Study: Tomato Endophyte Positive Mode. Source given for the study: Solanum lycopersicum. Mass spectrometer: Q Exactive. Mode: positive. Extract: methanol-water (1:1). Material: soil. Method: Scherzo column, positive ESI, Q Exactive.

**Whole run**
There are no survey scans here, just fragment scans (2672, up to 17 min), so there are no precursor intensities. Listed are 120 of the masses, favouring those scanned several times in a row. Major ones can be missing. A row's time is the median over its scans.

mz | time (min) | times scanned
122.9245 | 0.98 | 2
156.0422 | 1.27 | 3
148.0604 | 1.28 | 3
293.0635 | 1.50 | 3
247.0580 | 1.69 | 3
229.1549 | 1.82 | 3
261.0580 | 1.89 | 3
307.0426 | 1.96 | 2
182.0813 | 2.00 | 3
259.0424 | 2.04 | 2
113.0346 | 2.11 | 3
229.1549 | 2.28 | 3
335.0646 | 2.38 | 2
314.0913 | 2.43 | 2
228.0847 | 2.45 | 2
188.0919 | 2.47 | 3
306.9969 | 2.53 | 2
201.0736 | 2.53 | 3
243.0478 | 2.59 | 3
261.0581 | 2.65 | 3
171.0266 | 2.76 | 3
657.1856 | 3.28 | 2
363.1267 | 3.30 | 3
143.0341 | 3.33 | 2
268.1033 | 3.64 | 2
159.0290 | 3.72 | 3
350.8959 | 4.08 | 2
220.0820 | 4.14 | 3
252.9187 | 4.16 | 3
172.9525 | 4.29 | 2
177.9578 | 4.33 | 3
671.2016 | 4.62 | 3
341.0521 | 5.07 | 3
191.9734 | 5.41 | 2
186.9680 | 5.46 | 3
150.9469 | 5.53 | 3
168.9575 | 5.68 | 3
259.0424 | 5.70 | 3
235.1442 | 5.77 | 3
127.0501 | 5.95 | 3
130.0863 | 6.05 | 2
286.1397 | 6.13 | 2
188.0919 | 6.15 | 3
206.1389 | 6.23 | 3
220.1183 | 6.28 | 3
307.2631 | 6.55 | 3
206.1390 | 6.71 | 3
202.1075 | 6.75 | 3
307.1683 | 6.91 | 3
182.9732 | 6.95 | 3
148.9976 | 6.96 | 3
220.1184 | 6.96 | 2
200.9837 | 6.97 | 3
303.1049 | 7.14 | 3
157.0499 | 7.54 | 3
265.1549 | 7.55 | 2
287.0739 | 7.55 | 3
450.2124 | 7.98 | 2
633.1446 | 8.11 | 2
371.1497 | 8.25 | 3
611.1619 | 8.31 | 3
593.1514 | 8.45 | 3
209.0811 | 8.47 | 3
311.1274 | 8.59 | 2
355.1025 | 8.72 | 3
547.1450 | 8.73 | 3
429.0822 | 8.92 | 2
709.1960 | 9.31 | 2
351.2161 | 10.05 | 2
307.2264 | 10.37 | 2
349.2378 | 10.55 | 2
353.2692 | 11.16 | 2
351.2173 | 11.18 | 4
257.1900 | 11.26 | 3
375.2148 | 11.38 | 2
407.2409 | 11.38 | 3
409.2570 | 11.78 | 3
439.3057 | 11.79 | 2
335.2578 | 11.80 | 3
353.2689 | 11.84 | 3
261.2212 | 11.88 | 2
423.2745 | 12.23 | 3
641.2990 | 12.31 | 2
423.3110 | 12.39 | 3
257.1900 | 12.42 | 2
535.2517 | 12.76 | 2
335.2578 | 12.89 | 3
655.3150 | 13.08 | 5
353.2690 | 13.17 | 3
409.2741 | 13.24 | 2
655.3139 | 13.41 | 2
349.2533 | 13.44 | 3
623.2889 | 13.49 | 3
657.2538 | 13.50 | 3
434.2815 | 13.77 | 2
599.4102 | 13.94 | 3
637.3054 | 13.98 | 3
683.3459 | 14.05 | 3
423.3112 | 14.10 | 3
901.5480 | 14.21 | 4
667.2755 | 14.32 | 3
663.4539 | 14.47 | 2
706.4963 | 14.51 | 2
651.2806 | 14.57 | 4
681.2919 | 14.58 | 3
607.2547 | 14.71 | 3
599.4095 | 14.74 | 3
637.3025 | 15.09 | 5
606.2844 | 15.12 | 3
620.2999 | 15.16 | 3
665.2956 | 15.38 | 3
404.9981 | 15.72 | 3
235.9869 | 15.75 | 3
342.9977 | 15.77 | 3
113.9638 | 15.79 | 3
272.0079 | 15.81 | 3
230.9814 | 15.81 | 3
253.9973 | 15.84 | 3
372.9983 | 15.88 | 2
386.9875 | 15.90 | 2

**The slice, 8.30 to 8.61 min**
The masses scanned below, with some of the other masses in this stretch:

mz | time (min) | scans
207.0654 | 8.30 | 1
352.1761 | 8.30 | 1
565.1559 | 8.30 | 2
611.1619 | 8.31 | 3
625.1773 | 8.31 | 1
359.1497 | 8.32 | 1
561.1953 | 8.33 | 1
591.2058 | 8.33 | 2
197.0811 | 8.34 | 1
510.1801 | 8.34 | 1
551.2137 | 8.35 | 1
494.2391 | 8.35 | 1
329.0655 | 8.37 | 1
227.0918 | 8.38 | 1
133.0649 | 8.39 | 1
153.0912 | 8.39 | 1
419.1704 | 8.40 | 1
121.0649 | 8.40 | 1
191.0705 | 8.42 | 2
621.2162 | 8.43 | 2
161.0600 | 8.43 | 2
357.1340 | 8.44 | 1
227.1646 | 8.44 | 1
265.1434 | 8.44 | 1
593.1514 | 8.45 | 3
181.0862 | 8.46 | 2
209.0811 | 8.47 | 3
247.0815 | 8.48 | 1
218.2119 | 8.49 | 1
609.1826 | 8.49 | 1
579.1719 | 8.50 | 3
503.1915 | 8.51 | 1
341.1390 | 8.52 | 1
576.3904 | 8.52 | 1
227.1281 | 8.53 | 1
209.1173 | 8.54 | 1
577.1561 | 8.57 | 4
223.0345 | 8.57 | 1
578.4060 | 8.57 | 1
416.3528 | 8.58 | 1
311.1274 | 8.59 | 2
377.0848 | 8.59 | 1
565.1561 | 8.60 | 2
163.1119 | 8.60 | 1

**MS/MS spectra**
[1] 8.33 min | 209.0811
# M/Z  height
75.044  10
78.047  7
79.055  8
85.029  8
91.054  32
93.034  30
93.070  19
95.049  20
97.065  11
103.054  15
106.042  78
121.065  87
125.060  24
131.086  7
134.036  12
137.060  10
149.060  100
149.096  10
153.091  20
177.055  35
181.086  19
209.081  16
Ion formula C11H13O4+; adduct and structure open.
Fragment ions: 75.044 = C3H7O2+; 79.055 = C6H7+; 85.029 = C4H5O2+; 91.054 = C7H7+; 93.034 = C6H5O+; 93.070 = C7H9+; 95.049 = C6H7O+; 97.065 = C6H9O+; 103.054 = C8H7+; 106.042 = C7H6O+•; 121.065 = C8H9O+; 125.060 = C7H9O2+; 131.086 = C10H11+; 134.036 = C8H6O2+•; 137.060 = C8H9O2+; 149.060 = C9H9O2+; 153.091 = C9H13O2+; 177.055 = C10H9O3+; 181.086 = C10H13O3+; 209.081 = C11H13O4+ precursor

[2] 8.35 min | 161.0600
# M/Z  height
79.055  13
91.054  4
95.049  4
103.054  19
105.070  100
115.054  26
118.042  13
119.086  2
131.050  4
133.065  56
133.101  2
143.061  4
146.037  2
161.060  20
Ion formula C10H9O2+; adduct and structure open.
Fragment ions: 79.055 = C6H7+; 95.049 = C6H7O+; 103.054 = C8H7+; 105.070 = C8H9+; 115.054 = C9H7+; 118.042 = C8H6O+•; 133.065 = C9H9O+; 161.060 = C10H9O2+ precursor

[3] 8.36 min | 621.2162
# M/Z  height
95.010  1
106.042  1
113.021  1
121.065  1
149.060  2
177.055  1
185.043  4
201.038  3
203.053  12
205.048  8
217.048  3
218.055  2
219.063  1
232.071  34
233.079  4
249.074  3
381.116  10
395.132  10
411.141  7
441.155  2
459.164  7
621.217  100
Tentatively COc1cc(C=CCO)cc(OC)c1OC(CO)C(O)c1cc(OC)c(OC2OC(CO)C(O)C(O)C2O)c(OC)c1 or a related isomer (C28H38O14, [M+Na]+). Likely class: Lignan glycosides.
Candidates for C28H38O14 [M+Na]+, with the chance of each: COc1cc(C=CCO)cc(OC)c1OC(CO)C(O)c1cc(OC)c(OC2OC(CO)C(O)C(O)C2O)c(OC)c1 0.44; COc1cc(C(O)C(COC2OC(CO)C(O)C(O)C2O)Oc2c(OC)cc(CC=CO)cc2OC)cc(OC)c1O 0.04; COc1cc(OC(CO)C(O)c2cc(OC)c(OC3OC(CO)C(O)C(O)C3O)c(OC)c2)c(OC)cc1C=CCO 0.04; other 0.48
Fragment ions: 121.065 = C8H9O+; 149.060 = C9H9O2+; 185.043 = C6H10NaO5+; 201.038 = C6H10NaO6+; 203.053 = C6H12NaO6+; 205.048 = C9H10NaO4+; 217.048 = C10H10NaO4+; 232.071 = C11H13NaO4+•; 233.079 = C11H14NaO4+; 249.074 = C11H14NaO5+; 381.116 = C16H22NaO9+; 395.132 = C17H24NaO9+; 411.141 = C21H24NaO7+; 441.155 = C22H26NaO8+; 459.164 = C22H28NaO9+; 621.217 = C28H38NaO14+ precursor

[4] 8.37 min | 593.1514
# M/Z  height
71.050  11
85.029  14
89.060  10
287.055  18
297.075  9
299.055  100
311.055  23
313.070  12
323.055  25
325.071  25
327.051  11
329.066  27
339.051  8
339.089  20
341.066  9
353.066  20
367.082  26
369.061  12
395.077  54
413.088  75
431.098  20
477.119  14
Ion formula C27H29O15+; adduct and structure open. Likely class: Flavonoids.
Fragment ions: 71.050 = C4H7O+; 85.029 = C4H5O2+; 89.060 = C4H9O2+; 287.055 = C15H11O6+; 297.075 = C17H13O5+; 299.055 = C16H11O6+; 311.055 = C17H11O6+; 313.070 = C17H13O6+; 323.055 = C18H11O6+; 325.071 = C18H13O6+; 327.051 = C17H11O7+; 329.066 = C17H13O7+; 339.051 = C18H11O7+; 341.066 = C18H13O7+; 353.066 = C19H13O7+; 367.082 = C20H15O7+; 369.061 = C19H13O8+; 395.077 = C21H15O8+; 413.088 = C21H17O9+; 431.098 = C21H19O10+; 477.119 = C26H21O9+

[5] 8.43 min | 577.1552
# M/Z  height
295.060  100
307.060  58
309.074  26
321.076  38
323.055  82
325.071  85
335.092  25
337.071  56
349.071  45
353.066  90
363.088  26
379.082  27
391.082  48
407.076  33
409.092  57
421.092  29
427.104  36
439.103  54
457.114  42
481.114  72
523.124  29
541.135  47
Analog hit: Vicenin 2 | O=c1cc(-c2ccc(O)cc2)oc2c(C3OC(CO)C(O)C(O)C3O)c(O)c(C3OC(CO)C(O)C(O)C3O)c(O)c12 | [M+H]+ | delta -18.0106 | -H2O. Ion formula C27H29O14+. The formula is firmer than the structure.
Fragment ions: 295.060 = C17H11O5+; 307.060 = C18H11O5+; 321.076 = C19H13O5+; 325.071 = C18H13O6+; 335.092 = C20H15O5+; 337.071 = C19H13O6+; 349.071 = C20H13O6+; 379.082 = C21H15O7+; 409.092 = C22H17O8+; 427.104 = C22H19O9+; 439.103 = C23H19O9+; 457.114 = C23H21O10+; 481.114 = C25H21O10+; 523.124 = C27H23O11+; 541.135 = C27H25O12+

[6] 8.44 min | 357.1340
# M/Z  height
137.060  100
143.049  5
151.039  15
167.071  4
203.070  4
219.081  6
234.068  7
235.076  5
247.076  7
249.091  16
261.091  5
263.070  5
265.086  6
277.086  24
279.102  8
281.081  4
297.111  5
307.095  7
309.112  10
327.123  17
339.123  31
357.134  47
Ion formula C20H21O6+; adduct and structure open.
Fragment ions: 137.060 = C8H9O2+; 143.049 = C10H7O+; 151.039 = C8H7O3+; 167.071 = C9H11O3+; 203.070 = C12H11O3+; 219.081 = C16H11O+; 235.076 = C16H11O2+; 247.076 = C17H11O2+; 249.091 = C17H13O2+; 261.091 = C18H13O2+; 263.070 = C17H11O3+; 265.086 = C17H13O3+; 277.086 = C18H13O3+; 279.102 = C18H15O3+; 281.081 = C17H13O4+; 297.111 = C18H17O4+; 307.095 = C19H15O4+; 309.112 = C19H17O4+; 327.123 = C19H19O5+; 339.123 = C20H19O5+; 357.134 = C20H21O6+ precursor

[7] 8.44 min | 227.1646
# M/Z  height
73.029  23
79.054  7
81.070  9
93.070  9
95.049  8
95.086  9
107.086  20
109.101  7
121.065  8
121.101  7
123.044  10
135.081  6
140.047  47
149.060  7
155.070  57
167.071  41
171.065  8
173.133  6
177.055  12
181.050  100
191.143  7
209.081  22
Likely formula C13H22O3 ([M+H]+, ion C13H23O3+). Some main peaks are unassigned, so the spectrum may be mixed.

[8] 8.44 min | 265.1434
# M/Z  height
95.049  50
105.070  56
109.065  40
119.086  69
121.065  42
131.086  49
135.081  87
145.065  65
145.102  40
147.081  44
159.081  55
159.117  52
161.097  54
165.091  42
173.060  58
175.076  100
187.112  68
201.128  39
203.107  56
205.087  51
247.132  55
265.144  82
Ion formula C15H21O4+; adduct and structure open.
Fragment ions: 95.049 = C6H7O+; 105.070 = C8H9+; 109.065 = C7H9O+; 119.086 = C9H11+; 121.065 = C8H9O+; 131.086 = C10H11+; 135.081 = C9H11O+; 145.065 = C10H9O+; 145.102 = C11H13+; 147.081 = C10H11O+; 159.081 = C11H11O+; 159.117 = C12H15+; 161.097 = C11H13O+; 165.091 = C10H13O2+; 175.076 = C11H11O2+; 187.112 = C13H15O+; 201.128 = C14H17O+; 203.107 = C13H15O2+; 205.087 = C12H13O3+; 247.132 = C15H19O3+; 265.144 = C15H21O4+ precursor

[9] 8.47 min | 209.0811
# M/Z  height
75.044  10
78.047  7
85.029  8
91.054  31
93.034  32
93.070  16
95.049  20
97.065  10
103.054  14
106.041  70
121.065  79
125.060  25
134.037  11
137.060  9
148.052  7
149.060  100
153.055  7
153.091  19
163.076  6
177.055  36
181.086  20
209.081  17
Ion formula C11H13O4+; adduct and structure open.
Fragment ions: 75.044 = C3H7O2+; 85.029 = C4H5O2+; 91.054 = C7H7+; 93.034 = C6H5O+; 93.070 = C7H9+; 95.049 = C6H7O+; 97.065 = C6H9O+; 103.054 = C8H7+; 106.041 = C7H6O+•; 121.065 = C8H9O+; 125.060 = C7H9O2+; 134.037 = C8H6O2+•; 137.060 = C8H9O2+; 149.060 = C9H9O2+; 153.055 = C8H9O3+; 153.091 = C9H13O2+; 163.076 = C10H11O2+; 177.055 = C10H9O3+; 181.086 = C10H13O3+; 209.081 = C11H13O4+ precursor

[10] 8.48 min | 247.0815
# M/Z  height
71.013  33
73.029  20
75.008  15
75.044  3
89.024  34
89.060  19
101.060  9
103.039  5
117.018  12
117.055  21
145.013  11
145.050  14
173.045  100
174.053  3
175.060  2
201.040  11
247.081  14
Likely formula C10H14O7 ([M+H]+, ion C10H15O7+).
Candidates for C10H14O7 [M+H]+, with the chance of each: diethyl 5-oxo-1,4-dioxane-2,3-dicarboxylate, CCOC(=O)C1OCC(=O)OC1C(=O)OCC 0.14; other 0.86
Fragment ions: 71.013 = C3H3O2+; 73.029 = C3H5O2+; 75.008 = C2H3O3+; 89.024 = C3H5O3+; 89.060 = C4H9O2+; 101.060 = C5H9O2+; 103.039 = C4H7O3+; 117.018 = C4H5O4+; 117.055 = C5H9O3+; 145.013 = C5H5O5+; 145.050 = C6H9O4+; 173.045 = C7H9O5+; 201.040 = C8H9O6+; 247.081 = C10H15O7+ precursor

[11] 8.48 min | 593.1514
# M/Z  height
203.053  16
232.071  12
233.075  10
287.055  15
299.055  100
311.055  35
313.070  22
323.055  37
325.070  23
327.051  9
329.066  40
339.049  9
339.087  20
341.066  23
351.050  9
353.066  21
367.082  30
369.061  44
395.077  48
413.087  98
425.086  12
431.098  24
Ion formula C27H29O15+; adduct and structure open.
Fragment ions: 287.055 = C15H11O6+; 299.055 = C16H11O6+; 311.055 = C17H11O6+; 313.070 = C17H13O6+; 323.055 = C18H11O6+; 325.070 = C18H13O6+; 327.051 = C17H11O7+; 329.066 = C17H13O7+; 339.049 = C18H11O7+; 339.087 = C19H15O6+; 341.066 = C18H13O7+; 351.050 = C19H11O7+; 353.066 = C19H13O7+; 367.082 = C20H15O7+; 369.061 = C19H13O8+; 395.077 = C21H15O8+; 413.087 = C21H17O9+; 425.086 = C22H17O9+; 431.098 = C21H19O10+

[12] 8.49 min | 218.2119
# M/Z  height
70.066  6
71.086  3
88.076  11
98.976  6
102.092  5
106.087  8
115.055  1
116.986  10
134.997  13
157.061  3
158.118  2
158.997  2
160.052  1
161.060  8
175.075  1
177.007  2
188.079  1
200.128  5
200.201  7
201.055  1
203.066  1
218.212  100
Ion formula C12H28NO2+; adduct and structure open.

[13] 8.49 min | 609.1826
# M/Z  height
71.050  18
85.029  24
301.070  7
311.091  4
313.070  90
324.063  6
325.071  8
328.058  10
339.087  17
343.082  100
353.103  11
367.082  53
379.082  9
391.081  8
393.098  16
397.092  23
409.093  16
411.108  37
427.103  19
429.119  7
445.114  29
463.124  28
Tentatively COc1cc2oc(-c3ccc(O)c(O)c3)cc(=O)c2c(O)c1C1OC(CO)C(O)C(O)C1OC1OC(C)C(O)C(O)C1O or a related isomer (C28H32O15, [M+H]+). Likely class: Flavonoids.
Fragment ions: 71.050 = C4H7O+; 85.029 = C4H5O2+; 301.070 = C16H13O6+; 311.091 = C18H15O5+; 313.070 = C17H13O6+; 325.071 = C18H13O6+; 339.087 = C19H15O6+; 343.082 = C18H15O7+; 353.103 = C20H17O6+; 367.082 = C20H15O7+; 397.092 = C21H17O8+; 411.108 = C22H19O8+; 427.103 = C22H19O9+; 429.119 = C22H21O9+; 445.114 = C22H21O10+; 463.124 = C22H23O11+

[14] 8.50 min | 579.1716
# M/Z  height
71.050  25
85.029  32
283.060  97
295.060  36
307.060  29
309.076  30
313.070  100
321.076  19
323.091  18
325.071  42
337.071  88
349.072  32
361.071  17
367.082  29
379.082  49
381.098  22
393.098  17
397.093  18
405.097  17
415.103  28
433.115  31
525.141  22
Likely formula C27H30O14 ([M+H]+, ion C27H31O14+).
Fragment ions: 71.050 = C4H7O+; 85.029 = C4H5O2+; 283.060 = C16H11O5+; 295.060 = C17H11O5+; 307.060 = C18H11O5+; 309.076 = C18H13O5+; 313.070 = C17H13O6+; 321.076 = C19H13O5+; 323.091 = C19H15O5+; 325.071 = C18H13O6+; 337.071 = C19H13O6+; 367.082 = C20H15O7+; 381.098 = C21H17O7+; 397.093 = C21H17O8+; 415.103 = C21H19O9+; 433.115 = C21H21O10+; 525.141 = C27H25O11+

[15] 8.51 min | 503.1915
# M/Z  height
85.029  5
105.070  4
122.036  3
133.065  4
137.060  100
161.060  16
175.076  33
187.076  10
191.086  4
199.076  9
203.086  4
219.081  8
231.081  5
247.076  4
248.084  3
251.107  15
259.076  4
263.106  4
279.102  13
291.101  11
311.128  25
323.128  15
[M+H-H2O]+ of Dehydrodiconiferyl alcohol 4-O-beta-D-glucopyranoside (C26H32O11); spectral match. COc1cc(C2Oc3c(OC)cc(C=CCO)cc3C2CO)ccc1OC1OC(CO)C(O)C(O)C1O A positional isomer or stereoisomer could give the same spectrum.
Fragment ions: 85.029 = C4H5O2+; 105.070 = C8H9+; 133.065 = C9H9O+; 137.060 = C8H9O2+; 161.060 = C10H9O2+; 175.076 = C11H11O2+; 187.076 = C12H11O2+; 191.086 = C15H11+; 199.076 = C13H11O2+; 203.086 = C16H11+; 219.081 = C16H11O+; 231.081 = C17H11O+; 247.076 = C17H11O2+; 251.107 = C17H15O2+; 259.076 = C18H11O2+; 263.106 = C18H15O2+; 279.102 = C18H15O3+; 291.101 = C19H15O3+; 311.128 = C19H19O4+; 323.128 = C20H19O4+

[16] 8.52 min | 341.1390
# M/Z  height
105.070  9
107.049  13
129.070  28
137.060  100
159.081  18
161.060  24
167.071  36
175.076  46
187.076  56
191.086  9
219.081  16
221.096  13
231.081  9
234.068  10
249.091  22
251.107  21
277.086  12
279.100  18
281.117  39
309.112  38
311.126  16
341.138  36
Ion formula C20H21O5+; adduct and structure open.
Fragment ions: 105.070 = C8H9+; 107.049 = C7H7O+; 129.070 = C10H9+; 137.060 = C8H9O2+; 159.081 = C11H11O+; 161.060 = C10H9O2+; 167.071 = C9H11O3+; 175.076 = C11H11O2+; 187.076 = C12H11O2+; 191.086 = C15H11+; 219.081 = C16H11O+; 221.096 = C16H13O+; 231.081 = C17H11O+; 234.068 = C16H10O2+•; 249.091 = C17H13O2+; 251.107 = C17H15O2+; 277.086 = C18H13O3+; 281.117 = C18H17O3+; 309.112 = C19H17O4+; 341.138 = C20H21O5+ precursor

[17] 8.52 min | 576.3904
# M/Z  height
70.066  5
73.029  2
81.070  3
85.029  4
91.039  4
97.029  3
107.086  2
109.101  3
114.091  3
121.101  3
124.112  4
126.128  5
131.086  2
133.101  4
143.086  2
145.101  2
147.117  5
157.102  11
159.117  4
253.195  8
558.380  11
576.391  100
Ion formula C33H54NO7+; adduct and structure open. Likely class: Steroids and steroid derivatives.
Fragment ions: 70.066 = C4H8N+; 73.029 = C3H5O2+; 81.070 = C6H9+; 85.029 = C4H5O2+; 91.039 = C3H7O3+; 97.029 = C5H5O2+; 107.086 = C8H11+; 109.101 = C8H13+; 114.091 = C6H12NO+; 121.101 = C9H13+; 124.112 = C8H14N+; 126.128 = C8H16N+; 131.086 = C10H11+; 133.101 = C10H13+; 143.086 = C11H11+; 145.101 = C11H13+; 147.117 = C11H15+; 157.102 = C12H13+; 159.117 = C12H15+; 253.195 = C19H25+; 558.380 = C33H52NO6+; 576.391 = C33H54NO7+ precursor

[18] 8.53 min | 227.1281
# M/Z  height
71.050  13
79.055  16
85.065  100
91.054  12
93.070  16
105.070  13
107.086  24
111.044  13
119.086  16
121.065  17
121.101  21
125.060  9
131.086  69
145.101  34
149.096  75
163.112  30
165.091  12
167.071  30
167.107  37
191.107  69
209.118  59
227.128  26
C12H18O4, [M+H]+: 12-hydroxyjasmonic acid or an isomer (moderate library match). O=C(O)CC1CCC(=O)C1CC=CCCO. Class: Lipids and lipid-like molecules / Fatty Acyls.
Fragment ions: 79.055 = C6H7+; 85.065 = C5H9O+; 91.054 = C7H7+; 93.070 = C7H9+; 105.070 = C8H9+; 107.086 = C8H11+; 111.044 = C6H7O2+; 119.086 = C9H11+; 121.065 = C8H9O+; 121.101 = C9H13+; 125.060 = C7H9O2+; 131.086 = C10H11+; 145.101 = C11H13+; 149.096 = C10H13O+; 163.112 = C11H15O+; 165.091 = C10H13O2+; 167.071 = C9H11O3+; 167.107 = C10H15O2+; 191.107 = C12H15O2+; 209.118 = C12H17O3+; 227.128 = C12H19O4+ precursor

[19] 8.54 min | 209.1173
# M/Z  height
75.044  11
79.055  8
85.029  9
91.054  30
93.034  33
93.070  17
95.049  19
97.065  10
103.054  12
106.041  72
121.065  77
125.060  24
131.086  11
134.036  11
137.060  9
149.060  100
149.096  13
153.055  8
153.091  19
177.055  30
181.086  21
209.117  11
Elutes with scan 18, and the two masses fit one molecule, C12H18O4, as [M+H]+ there and [M+H-H2O]+ here. So this ion is probably C12H17O3+.
Fragment ions: 75.044 = C3H7O2+; 79.055 = C6H7+; 85.029 = C4H5O2+; 91.054 = C7H7+; 93.034 = C6H5O+; 93.070 = C7H9+; 95.049 = C6H7O+; 97.065 = C6H9O+; 103.054 = C8H7+; 106.041 = C7H6O+•; 121.065 = C8H9O+; 125.060 = C7H9O2+; 131.086 = C10H11+; 134.036 = C8H6O2+•; 137.060 = C8H9O2+; 149.060 = C9H9O2+; 149.096 = C10H13O+; 153.055 = C8H9O3+; 153.091 = C9H13O2+; 181.086 = C10H13O3+; 209.117 = C12H17O3+ precursor

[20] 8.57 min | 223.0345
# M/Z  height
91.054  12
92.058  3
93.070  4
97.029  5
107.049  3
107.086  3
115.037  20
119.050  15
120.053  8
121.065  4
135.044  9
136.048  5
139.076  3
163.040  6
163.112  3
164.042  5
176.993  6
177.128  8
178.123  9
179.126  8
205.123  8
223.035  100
Tentative composition C5H13NaO6P+. A better scan would help confirm this.

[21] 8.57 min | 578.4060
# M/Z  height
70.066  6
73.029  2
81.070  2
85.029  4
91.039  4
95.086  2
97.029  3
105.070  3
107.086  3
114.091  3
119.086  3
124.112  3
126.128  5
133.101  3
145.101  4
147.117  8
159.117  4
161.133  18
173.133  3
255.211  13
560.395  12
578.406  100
Ion formula C33H56NO7+; adduct and structure open. Likely class: Steroids and steroid derivatives.
Fragment ions: 70.066 = C4H8N+; 73.029 = C3H5O2+; 81.070 = C6H9+; 85.029 = C4H5O2+; 91.039 = C3H7O3+; 95.086 = C7H11+; 97.029 = C5H5O2+; 105.070 = C8H9+; 107.086 = C8H11+; 114.091 = C6H12NO+; 119.086 = C9H11+; 124.112 = C8H14N+; 126.128 = C8H16N+; 133.101 = C10H13+; 145.101 = C11H13+; 147.117 = C11H15+; 159.117 = C12H15+; 161.133 = C12H17+; 173.133 = C13H17+; 255.211 = C19H27+; 560.395 = C33H54NO6+; 578.406 = C33H56NO7+ precursor

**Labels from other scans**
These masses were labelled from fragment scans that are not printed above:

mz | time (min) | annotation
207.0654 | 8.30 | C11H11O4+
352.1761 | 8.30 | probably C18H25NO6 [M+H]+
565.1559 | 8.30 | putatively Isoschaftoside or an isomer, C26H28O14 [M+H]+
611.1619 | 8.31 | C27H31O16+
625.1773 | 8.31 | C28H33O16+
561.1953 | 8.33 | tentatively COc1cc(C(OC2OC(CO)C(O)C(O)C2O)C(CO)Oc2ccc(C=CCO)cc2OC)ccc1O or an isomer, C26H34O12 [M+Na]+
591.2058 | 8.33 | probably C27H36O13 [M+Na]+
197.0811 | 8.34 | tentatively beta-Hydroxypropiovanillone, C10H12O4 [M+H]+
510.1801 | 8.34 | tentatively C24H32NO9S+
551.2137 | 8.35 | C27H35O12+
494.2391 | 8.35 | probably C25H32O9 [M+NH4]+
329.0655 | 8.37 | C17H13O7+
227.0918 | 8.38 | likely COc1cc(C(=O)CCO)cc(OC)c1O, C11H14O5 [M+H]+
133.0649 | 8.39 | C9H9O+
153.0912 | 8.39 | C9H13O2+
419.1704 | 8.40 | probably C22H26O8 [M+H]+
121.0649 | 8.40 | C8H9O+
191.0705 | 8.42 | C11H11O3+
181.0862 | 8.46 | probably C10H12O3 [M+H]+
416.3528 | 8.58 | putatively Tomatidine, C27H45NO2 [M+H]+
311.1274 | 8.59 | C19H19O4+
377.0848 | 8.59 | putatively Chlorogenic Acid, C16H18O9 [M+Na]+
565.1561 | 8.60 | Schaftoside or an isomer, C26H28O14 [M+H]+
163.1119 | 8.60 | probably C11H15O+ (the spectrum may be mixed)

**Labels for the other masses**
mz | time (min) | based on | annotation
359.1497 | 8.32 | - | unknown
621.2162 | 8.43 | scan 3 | tentatively COc1cc(C=CCO)cc(OC)c1OC(CO)C(O)c1cc(OC)c(OC2OC(CO)C(O)C(O)C2O)c(OC)c1 or an isomer, C28H38O14 [M+Na]+
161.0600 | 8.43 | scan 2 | C10H9O2+
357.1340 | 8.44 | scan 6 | C20H21O6+
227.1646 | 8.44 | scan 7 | probably C13H22O3 [M+H]+ (the spectrum may be mixed)
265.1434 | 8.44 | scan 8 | C15H21O4+
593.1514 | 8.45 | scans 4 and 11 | C27H29O15+
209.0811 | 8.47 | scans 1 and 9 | C11H13O4+
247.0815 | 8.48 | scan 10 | probably C10H14O7 [M+H]+
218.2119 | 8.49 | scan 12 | probably C12H28NO2+
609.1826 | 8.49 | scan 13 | tentatively COc1cc2oc(-c3ccc(O)c(O)c3)cc(=O)c2c(O)c1C1OC(CO)C(O)C(O)C1OC1OC(C)C(O)C(O)C1O or an isomer, C28H32O15 [M+H]+
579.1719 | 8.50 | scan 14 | probably C27H30O14 [M+H]+
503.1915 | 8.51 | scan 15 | putatively Dehydrodiconiferyl alcohol 4-O-beta-D-glucopyranoside or an isomer, C26H32O11 [M+H-H2O]+
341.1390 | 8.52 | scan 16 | C20H21O5+
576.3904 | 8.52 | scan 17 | C33H54NO7+
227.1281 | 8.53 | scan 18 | tentatively 12-hydroxyjasmonic acid or an isomer, C12H18O4 [M+H]+
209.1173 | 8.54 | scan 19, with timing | probably [M+H-H2O]+ of the molecule that gives 227.1281 (tentatively 12-hydroxyjasmonic acid or an isomer)
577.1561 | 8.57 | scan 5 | C27H29O14+
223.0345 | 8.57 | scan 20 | tentatively C5H13NaO6P+
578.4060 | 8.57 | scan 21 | C33H56NO7+

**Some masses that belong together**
- At 8.53 min, 2 masses probably come from one molecule, tentatively 12-hydroxyjasmonic acid or an isomer (C12H18O4): 227.1281 [M+H]+ and 209.1173 [M+H-H2O]+.